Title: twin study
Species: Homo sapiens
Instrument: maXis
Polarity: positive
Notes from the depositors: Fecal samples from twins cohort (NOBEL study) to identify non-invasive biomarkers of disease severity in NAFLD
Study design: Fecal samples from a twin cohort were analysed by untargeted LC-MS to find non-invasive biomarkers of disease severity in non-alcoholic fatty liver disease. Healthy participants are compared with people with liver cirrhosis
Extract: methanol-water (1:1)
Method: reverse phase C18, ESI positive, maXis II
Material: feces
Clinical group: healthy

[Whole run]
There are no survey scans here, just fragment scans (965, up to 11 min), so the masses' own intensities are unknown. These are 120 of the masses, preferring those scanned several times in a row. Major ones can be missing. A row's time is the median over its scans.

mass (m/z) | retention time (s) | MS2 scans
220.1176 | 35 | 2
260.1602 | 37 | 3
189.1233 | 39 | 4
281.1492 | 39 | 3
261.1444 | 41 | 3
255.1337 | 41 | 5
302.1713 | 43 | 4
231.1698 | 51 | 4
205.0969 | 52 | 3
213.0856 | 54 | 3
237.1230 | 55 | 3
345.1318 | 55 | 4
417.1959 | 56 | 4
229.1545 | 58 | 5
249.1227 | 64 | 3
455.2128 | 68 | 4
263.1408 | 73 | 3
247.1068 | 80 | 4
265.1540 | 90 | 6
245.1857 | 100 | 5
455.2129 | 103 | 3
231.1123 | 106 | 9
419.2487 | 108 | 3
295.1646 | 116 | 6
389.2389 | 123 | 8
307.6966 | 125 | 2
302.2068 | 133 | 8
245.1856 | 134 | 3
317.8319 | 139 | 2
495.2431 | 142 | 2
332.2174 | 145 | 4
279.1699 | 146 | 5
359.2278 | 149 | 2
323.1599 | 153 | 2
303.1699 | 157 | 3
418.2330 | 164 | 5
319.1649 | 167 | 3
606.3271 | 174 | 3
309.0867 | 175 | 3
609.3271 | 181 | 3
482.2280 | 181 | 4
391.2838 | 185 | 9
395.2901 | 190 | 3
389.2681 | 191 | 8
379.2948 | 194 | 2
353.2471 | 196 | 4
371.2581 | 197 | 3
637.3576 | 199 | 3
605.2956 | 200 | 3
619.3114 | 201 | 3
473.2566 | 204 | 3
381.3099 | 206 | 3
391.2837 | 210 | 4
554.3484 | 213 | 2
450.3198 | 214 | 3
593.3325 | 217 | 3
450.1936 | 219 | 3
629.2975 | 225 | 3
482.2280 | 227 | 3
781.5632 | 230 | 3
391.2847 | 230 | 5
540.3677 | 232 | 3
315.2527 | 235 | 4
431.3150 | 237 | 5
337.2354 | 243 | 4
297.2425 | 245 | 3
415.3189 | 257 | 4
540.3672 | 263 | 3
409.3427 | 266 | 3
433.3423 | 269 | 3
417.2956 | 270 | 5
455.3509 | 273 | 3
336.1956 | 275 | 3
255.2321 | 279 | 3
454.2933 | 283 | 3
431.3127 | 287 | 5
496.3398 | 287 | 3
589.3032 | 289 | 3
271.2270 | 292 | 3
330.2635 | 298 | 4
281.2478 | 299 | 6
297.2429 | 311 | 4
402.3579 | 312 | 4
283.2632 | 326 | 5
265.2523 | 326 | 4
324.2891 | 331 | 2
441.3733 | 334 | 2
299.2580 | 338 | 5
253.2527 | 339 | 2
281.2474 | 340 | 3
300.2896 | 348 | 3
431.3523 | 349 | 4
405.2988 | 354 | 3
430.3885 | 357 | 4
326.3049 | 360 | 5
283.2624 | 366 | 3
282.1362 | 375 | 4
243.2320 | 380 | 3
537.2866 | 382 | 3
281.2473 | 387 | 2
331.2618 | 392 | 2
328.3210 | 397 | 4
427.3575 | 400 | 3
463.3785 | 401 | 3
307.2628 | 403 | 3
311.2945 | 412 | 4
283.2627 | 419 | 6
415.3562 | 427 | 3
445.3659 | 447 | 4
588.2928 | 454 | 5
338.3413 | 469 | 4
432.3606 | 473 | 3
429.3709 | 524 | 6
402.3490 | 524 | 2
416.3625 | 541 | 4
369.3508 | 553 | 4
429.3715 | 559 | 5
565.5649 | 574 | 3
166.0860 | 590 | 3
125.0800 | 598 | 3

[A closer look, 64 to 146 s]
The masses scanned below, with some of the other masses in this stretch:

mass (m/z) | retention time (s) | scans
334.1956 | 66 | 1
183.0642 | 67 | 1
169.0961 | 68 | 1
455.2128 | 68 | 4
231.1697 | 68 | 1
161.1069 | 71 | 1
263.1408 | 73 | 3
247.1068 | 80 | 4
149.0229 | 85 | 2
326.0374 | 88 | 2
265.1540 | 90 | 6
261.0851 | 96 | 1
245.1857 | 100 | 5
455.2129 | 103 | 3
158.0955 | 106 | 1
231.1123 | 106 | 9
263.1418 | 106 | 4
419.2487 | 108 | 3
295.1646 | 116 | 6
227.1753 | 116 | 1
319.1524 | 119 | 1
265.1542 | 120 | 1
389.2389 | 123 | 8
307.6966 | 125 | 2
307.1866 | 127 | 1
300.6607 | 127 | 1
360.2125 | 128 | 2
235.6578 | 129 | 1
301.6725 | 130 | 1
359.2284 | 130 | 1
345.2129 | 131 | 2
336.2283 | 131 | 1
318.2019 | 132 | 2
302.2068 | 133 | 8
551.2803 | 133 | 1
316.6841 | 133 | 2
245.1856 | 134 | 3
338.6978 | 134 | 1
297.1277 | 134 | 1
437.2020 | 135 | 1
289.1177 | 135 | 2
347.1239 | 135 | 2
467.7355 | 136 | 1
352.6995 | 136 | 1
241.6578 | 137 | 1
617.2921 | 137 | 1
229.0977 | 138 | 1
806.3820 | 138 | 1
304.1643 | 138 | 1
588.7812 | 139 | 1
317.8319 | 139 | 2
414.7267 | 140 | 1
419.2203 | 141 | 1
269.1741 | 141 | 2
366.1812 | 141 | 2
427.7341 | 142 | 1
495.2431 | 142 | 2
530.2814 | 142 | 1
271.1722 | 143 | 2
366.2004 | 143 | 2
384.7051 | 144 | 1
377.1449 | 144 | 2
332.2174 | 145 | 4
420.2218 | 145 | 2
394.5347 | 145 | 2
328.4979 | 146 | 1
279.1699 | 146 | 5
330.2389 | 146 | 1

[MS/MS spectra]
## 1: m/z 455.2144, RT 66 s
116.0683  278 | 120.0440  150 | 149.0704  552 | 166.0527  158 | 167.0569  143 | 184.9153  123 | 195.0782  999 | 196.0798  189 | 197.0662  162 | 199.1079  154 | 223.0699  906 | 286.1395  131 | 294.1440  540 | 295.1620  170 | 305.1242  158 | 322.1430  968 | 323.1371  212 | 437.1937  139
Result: Not annotated.

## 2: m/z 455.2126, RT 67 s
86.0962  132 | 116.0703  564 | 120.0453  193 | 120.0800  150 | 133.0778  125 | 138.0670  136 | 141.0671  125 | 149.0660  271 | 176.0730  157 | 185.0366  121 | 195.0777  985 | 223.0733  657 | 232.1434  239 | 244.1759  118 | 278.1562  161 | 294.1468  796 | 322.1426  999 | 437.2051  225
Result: Small ions: 120.0800 C8H10N+, 116.0703 C5H10NO2+, 86.0962 C5H12N+.

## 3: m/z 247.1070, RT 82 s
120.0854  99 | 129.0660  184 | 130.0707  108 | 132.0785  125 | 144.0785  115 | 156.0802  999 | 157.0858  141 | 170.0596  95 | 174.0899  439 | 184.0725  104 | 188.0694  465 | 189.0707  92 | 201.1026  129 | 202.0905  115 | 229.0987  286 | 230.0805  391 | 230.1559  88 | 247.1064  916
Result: C13H15N2O3+; most likely C13H14N2O3 as [M+H]+. No structure assigned. Estimated probability 0.91.
Peak assignments:
- 247.1064 C13H15N2O3+ precursor
- 230.0805 C13H12NO3+ loss of NH3
- 201.1026 C12H13N2O+ loss of CH2O2
- 188.0694 C11H10NO2+ loss of C2H5NO
- 174.0899 C11H12NO+ loss of C2H3NO2
- 170.0596 C11H8NO+ loss of C2H7NO2
- 156.0802 C11H10N+ loss of C2H5NO3
- 129.0660 C5H9N2O2+ loss of C8H6O
Structure candidates for C13H14N2O3 [M+H]+, most likely first:
- O=C(O)C1Cc2c([nH]c3ccccc23)C(CO)N1 43%
- 2-amino-5-(1H-indol-3-yl)-4-oxopentanoic acid, NC(CC(=O)Cc1c[nH]c2ccccc12)C(=O)O 4%
- not listed 53%

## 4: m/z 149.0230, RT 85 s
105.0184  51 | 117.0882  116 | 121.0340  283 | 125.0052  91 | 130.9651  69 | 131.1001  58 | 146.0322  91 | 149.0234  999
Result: Composition C8H5O3+; not identified further. This scan alone may not settle the call.

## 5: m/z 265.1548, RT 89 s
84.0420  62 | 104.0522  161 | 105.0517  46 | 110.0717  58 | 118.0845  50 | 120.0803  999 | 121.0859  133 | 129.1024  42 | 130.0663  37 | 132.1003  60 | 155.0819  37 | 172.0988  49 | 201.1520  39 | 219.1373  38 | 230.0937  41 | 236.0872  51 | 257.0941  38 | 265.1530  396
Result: C14H21N2O3+; most likely C14H20N2O3 as [M+H]+. No structure assigned. Estimated probability 0.94.
Peak assignments:
- 265.1530 C14H21N2O3+ precursor
- 129.1024 C6H13N2O+ loss of C8H8O2
- 120.0803 C8H10N+ loss of C6H11NO3
Structure candidates for C14H20N2O3 [M+H]+, most likely first:
- Phenylalanylvaline, CC(C)C(NC(=O)C(N)Cc1ccccc1)C(=O)O 14%
- not listed 86%

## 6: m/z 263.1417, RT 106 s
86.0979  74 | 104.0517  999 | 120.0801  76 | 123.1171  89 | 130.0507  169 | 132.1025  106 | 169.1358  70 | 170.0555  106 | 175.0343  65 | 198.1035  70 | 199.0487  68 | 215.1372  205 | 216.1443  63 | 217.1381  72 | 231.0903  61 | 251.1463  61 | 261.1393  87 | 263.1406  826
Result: C11H23N2O3S+; most likely C11H22N2O3S as [M+H]+. No structure assigned. Estimated probability 0.94.
Peak assignments:
- 263.1406 C11H23N2O3S+ precursor
- 132.1025 C6H14NO2+ loss of C5H9NOS
- 123.1171 C9H15+ loss of C2H8N2O3S
- 120.0801 C8H10N+
- 104.0517 C4H10NS+ loss of C7H13NO3
Structure candidates for C11H22N2O3S [M+H]+, most likely first:
- methionylisoleucine, CCC(C)C(NC(=O)C(N)CCSC)C(=O)O 39%
- Met-Leu, CSCCC(N)C(=O)NC(CC(C)C)C(=O)O 6%
- not listed 55%

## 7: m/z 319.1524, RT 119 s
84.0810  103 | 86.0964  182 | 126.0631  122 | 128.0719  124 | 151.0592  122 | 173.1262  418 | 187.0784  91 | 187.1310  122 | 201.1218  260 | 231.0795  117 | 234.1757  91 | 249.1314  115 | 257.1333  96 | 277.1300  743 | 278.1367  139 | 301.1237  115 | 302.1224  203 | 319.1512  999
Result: Small ions: 86.0964 C5H12N+, 84.0810 C5H10N+.

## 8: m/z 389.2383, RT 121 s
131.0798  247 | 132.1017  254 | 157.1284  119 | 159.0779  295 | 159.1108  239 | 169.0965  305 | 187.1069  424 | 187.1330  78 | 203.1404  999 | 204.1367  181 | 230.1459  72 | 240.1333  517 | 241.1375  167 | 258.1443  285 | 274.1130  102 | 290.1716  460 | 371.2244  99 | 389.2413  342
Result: C17H33N4O6+; most likely C17H32N4O6 as [M+H]+. No structure assigned. Estimated probability 0.96.
Peak assignments:
- 389.2413 C17H33N4O6+ precursor
- 258.1443 C11H20N3O4+ loss of C6H13NO2
- 240.1333 C11H18N3O3+ loss of C6H15NO3
- 204.1367 C11H16N4+•
- 203.1404 C12H17N3+•
- 187.1330 C10H19O3+
- 187.1069 C8H15N2O3+
- 169.0965 C8H13N2O2+
- 159.0779 C9H9N3+•
- 132.1017 C6H14NO2+
Structure candidates for C17H32N4O6 [M+H]+, most likely first:
- CC(C)CC(NC(=O)C(C)NC(=O)C(CO)NC(=O)C(N)C(C)C)C(=O)O (in silico) 6%
- CCC(C)C(NC(=O)C(C)NC(=O)C(CO)NC(=O)C(N)C(C)C)C(=O)O (in silico) 4%
- not listed 90%

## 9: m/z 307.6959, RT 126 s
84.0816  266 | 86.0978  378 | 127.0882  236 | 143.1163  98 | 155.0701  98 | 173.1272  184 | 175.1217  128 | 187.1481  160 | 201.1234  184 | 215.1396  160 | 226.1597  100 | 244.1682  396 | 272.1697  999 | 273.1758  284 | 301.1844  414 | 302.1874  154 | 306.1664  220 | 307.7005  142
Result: Unknown.

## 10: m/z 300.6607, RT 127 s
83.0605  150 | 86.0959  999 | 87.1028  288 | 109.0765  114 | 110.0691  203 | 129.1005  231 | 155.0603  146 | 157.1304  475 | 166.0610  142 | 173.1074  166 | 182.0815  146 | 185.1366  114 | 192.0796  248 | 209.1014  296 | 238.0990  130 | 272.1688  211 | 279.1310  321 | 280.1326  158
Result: Small ions: 86.0959 C5H12N+, 83.0605 C4H7N2+.

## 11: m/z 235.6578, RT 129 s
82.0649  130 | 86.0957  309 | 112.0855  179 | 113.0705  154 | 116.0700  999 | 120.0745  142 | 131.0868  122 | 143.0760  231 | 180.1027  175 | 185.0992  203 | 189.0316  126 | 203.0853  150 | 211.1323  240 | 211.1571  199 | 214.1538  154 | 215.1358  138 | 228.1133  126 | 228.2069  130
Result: No confident match or formula.

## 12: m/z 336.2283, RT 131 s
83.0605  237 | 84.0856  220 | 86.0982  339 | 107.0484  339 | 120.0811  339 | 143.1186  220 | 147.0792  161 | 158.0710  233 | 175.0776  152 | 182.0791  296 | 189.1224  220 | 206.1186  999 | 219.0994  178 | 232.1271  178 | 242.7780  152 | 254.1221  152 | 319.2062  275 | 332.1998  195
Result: Small ions: 120.0811 C8H10N+, 83.0605 C4H7N2+.

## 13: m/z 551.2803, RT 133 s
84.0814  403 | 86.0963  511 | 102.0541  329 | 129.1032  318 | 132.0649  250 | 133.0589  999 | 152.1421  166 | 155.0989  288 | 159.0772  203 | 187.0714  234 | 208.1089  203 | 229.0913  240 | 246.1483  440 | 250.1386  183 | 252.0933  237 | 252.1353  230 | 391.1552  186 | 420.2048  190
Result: Small ions: 132.0649 C5H10NO3+, 102.0541 C4H8NO2+, 86.0963 C5H12N+.

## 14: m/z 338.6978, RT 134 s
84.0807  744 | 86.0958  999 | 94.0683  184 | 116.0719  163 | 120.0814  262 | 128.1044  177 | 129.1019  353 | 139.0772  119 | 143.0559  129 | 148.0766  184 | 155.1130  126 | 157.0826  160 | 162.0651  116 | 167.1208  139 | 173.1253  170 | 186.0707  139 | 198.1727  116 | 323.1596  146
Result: Small ions: 129.1019 C6H13N2O+, 86.0958 C5H12N+, 84.0807 C5H10N+.

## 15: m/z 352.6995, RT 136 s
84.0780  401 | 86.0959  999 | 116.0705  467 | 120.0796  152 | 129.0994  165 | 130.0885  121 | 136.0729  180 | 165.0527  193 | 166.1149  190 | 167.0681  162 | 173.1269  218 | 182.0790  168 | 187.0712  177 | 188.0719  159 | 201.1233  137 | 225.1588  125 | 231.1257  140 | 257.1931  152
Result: Small ions: 116.0705 C5H10NO2+, 86.0959 C5H12N+.

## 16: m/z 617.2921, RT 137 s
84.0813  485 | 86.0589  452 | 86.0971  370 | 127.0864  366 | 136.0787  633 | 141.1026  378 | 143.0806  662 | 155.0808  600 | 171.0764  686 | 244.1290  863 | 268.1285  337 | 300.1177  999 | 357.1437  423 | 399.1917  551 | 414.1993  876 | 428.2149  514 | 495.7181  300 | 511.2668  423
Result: Small ions: 143.0806 C6H11N2O2+, 141.1026 C7H13N2O+, 127.0864 C6H11N2O+.

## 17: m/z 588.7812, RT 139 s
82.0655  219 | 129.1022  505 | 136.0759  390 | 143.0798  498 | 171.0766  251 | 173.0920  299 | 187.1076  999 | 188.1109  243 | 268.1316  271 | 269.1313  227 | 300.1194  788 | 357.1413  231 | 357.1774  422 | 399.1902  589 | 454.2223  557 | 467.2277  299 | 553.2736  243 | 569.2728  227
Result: Small ions: 173.0920 C7H13N2O3+, 136.0759 C8H10NO+, 129.1022 C6H13N2O+, 82.0655 C5H8N+.

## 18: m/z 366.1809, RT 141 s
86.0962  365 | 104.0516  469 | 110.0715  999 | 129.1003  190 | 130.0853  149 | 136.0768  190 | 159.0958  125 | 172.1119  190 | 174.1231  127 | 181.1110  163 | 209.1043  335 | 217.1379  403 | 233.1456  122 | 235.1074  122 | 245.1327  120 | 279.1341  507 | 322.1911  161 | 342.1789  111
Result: Losses from the precursor: CO2 to 322.1911. Small ions: 174.1231 C7H16N3O2+, 172.1119 C12H14N+, 86.0962 C5H12N+.

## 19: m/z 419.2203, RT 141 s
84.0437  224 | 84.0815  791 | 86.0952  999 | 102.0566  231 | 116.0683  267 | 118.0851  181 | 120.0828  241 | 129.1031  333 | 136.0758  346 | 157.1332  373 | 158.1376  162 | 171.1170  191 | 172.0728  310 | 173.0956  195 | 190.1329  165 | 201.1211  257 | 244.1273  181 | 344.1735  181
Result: Small ions: 171.1170 C13H15+, 157.1332 C8H17N2O+, 136.0758 C8H10NO+, 84.0437 C4H6NO+.

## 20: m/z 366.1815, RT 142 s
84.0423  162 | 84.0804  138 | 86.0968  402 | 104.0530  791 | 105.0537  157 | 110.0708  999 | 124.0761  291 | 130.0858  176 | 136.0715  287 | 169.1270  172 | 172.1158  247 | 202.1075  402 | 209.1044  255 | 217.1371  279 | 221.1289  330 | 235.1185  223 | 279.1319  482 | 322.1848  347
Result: Small ions: 130.0858 C6H12NO2+, 124.0761 C7H10NO+, 110.0708 C5H8N3+, 86.0968 C5H12N+, 84.0804 C5H10N+.

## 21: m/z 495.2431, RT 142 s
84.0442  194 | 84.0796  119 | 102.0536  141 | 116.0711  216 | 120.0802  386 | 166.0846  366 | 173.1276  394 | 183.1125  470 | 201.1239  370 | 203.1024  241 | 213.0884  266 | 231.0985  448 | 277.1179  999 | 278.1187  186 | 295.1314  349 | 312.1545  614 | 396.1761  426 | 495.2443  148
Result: C23H35N4O8+; most likely C23H34N4O8 as [M+H]+. No structure assigned. Estimated probability 0.91.
Peak assignments:
- 495.2443 C23H35N4O8+ precursor
- 396.1761 C18H26N3O7+ loss of C5H9NO
- 312.1545 C14H22N3O5+ loss of C9H13NO3
- 277.1179 C14H17N2O4+
- 213.0884 C12H11N3O+•
- 203.1024 C8H15N2O4+
- 201.1239 C9H17N2O3+
- 183.1125 C9H15N2O2+
- 173.1276 C8H17N2O2+
- 166.0846 C7H10N4O+•
- 120.0802 C8H10N+
- 116.0711 C5H10NO2+
- 84.0796 C5H10N+
- 84.0442 C4H6NO+
Structure candidates for C23H34N4O8 [M+H]+, most likely first:
- CC(C)C(N)C(=O)NC(C(=O)NC(CCC(=O)O)C(=O)NC(Cc1ccccc1)C(=O)O)C(C)O (in silico) 17%
- not listed 83%

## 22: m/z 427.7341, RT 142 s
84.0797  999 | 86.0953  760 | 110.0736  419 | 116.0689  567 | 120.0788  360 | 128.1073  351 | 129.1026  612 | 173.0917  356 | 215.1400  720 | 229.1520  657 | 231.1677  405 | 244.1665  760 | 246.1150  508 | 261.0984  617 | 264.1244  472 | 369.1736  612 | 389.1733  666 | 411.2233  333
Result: Small ions: 173.0917 C7H13N2O3+, 129.1026 C6H13N2O+, 128.1073 C7H14NO+.

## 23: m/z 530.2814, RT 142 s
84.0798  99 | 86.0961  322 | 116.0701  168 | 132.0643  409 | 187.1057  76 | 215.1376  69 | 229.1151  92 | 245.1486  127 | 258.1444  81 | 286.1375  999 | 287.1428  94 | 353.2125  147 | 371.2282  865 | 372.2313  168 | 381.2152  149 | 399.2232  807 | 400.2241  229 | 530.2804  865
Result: Small ions: 116.0701 C5H10NO2+, 86.0961 C5H12N+, 84.0798 C5H10N+.

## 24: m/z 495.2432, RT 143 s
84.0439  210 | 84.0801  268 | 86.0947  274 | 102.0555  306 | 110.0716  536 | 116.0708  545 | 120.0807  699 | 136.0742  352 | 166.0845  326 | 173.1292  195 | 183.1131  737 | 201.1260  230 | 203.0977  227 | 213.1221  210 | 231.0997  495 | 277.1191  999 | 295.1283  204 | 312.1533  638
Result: C23H35N4O8+; most likely C23H34N4O8 as [M+H]+. No structure assigned. This scan alone may not settle the call. Estimated probability 0.90.
Peak assignments:
- 312.1533 C14H22N3O5+ loss of C9H13NO3
- 295.1283 C14H19N2O5+
- 231.0997 C12H13N3O2+•
- 213.1221 C10H17N2O3+
- 183.1131 C9H15N2O2+
- 166.0845 C7H10N4O+•
- 136.0742 C6H8N4+•
- 120.0807 C8H10N+
- 116.0708 C5H10NO2+
- 110.0716 C5H8N3+
- 102.0555 C4H8NO2+
- 84.0801 C5H10N+
- 84.0439 C4H6NO+
Structure candidates for C23H34N4O8 [M+H]+, most likely first:
- CC(C)C(N)C(=O)NC(C(=O)NC(CCC(=O)O)C(=O)NC(Cc1ccccc1)C(=O)O)C(C)O (in silico) 14%
- not listed 86%

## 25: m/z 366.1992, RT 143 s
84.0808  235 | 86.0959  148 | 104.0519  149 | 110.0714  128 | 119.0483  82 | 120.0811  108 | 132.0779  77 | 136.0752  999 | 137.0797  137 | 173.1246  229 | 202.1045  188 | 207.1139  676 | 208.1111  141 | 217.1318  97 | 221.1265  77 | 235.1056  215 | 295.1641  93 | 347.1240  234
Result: Small ions: 136.0752 C8H10NO+, 120.0811 C8H10N+, 86.0959 C5H12N+, 84.0808 C5H10N+.

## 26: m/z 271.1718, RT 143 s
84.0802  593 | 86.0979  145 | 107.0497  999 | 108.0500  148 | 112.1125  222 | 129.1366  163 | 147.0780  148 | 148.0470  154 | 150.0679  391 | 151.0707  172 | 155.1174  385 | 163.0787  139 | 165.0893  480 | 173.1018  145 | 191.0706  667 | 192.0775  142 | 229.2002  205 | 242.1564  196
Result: Small ions: 84.0802 C5H10N+.

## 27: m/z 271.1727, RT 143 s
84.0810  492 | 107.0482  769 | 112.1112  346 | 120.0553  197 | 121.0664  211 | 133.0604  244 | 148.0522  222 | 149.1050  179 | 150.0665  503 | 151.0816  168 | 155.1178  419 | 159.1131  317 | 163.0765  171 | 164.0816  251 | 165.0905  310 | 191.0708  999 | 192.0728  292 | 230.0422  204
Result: Small ions: 112.1112 C7H14N+, 84.0810 C5H10N+.

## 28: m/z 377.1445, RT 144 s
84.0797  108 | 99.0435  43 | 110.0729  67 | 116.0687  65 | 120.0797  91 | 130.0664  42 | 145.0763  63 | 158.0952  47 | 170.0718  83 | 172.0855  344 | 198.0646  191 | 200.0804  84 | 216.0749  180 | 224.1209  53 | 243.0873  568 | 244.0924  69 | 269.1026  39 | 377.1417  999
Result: Small ions: 145.0763 C9H9N2+, 120.0797 C8H10N+.

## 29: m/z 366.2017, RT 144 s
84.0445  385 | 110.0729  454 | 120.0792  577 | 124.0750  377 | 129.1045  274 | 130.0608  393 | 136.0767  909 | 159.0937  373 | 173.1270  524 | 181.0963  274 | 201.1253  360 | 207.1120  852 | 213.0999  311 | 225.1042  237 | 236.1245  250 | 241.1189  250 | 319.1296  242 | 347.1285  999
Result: Tentative composition C18H28N3O5+. This scan alone may not settle the call.

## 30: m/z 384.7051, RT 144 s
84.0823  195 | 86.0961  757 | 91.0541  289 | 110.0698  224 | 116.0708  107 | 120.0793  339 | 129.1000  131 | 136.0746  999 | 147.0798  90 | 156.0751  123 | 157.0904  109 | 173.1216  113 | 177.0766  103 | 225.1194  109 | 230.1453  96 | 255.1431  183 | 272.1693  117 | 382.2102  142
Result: Small ions: 116.0708 C5H10NO2+, 91.0541 C7H7+, 86.0961 C5H12N+.

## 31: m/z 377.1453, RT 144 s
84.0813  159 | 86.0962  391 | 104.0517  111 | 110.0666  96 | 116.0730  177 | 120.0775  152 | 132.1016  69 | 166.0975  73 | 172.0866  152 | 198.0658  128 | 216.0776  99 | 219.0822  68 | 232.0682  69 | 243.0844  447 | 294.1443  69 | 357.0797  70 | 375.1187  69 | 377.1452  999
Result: Tentatively Riboflavin, Cc1cc2nc3c(=O)[nH]c(=O)nc-3n(CC(O)C(O)C(O)CO)c2cc1C (C17H20N4O6, [M+H]+). Estimated probability 0.56. Likely class: Pteridines and derivatives.
Peak assignments:
- 377.1452 C17H21N4O6+ precursor
- 294.1443 C14H20N3O4+ loss of C3HNO2
- 243.0844 C9H13N3O5+•
- 232.0682 C8H12N2O6+•
- 216.0776 C13H12O3+•
- 198.0658 C11H8N3O+ loss of C6H13NO5
- 172.0866 C10H10N3+
- 166.0975 C8H12N3O+
- 132.1016 C6H14NO2+
- 86.0962 C5H12N+
- 84.0813 C5H10N+
Structure candidates for C17H20N4O6 [M+H]+, most likely first:
- Riboflavin, Cc1cc2nc3c(=O)[nH]c(=O)nc-3n(CC(O)C(O)C(O)CO)c2cc1C 56%
- Cc1ccc2c(nc3c(=O)[nH]c(=O)nc-3n2CC(O)C(O)C(O)CO)c1C 9%
- not listed 35%

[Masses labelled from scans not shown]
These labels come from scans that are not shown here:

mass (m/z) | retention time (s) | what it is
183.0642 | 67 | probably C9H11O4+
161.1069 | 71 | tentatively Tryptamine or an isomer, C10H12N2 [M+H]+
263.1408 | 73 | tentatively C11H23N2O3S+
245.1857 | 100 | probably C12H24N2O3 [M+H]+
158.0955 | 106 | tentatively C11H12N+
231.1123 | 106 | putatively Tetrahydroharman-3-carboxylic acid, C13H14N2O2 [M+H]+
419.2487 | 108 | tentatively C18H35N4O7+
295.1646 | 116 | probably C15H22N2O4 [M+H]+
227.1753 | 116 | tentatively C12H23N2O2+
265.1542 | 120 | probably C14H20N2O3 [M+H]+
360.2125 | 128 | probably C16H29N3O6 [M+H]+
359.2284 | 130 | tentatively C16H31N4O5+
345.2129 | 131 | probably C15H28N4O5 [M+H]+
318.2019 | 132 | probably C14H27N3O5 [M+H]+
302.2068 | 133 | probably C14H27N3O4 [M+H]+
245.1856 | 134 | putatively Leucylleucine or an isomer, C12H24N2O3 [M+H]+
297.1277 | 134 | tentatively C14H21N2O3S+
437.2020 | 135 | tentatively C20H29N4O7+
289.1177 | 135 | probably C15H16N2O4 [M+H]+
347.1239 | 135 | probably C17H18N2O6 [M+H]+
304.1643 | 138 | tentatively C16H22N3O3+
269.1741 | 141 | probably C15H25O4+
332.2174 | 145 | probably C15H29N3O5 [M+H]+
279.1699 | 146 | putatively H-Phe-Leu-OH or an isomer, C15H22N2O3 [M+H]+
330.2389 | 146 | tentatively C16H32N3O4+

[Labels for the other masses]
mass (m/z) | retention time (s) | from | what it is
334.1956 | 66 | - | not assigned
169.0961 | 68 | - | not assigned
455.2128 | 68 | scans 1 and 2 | not assigned
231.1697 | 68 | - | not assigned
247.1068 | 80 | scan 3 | probably C13H14N2O3 [M+H]+
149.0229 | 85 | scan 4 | probably C8H5O3+
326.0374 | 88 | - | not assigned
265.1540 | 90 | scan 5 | probably C14H20N2O3 [M+H]+
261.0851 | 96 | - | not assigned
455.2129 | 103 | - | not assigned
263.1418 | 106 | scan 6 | probably C11H22N2O3S [M+H]+
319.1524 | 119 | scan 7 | not assigned
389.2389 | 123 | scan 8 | probably C17H32N4O6 [M+H]+
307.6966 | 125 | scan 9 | not assigned
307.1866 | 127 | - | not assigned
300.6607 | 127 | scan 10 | not assigned
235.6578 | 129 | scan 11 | not assigned
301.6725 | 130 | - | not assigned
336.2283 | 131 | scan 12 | not assigned
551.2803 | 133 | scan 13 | not assigned
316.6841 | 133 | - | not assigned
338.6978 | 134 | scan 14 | not assigned
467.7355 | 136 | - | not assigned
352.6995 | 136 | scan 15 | not assigned
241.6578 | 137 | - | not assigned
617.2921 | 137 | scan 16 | not assigned
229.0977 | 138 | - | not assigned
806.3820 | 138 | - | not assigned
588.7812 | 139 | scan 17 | not assigned
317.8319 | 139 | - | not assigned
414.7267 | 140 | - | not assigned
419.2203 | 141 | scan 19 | not assigned
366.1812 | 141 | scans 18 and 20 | not assigned
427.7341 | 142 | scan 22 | not assigned
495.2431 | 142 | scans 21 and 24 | probably C23H34N4O8 [M+H]+
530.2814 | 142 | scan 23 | not assigned
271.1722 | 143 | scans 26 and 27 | not assigned
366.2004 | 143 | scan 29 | tentatively C18H28N3O5+
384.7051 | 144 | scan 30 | not assigned
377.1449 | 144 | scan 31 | tentatively Riboflavin, C17H20N4O6 [M+H]+
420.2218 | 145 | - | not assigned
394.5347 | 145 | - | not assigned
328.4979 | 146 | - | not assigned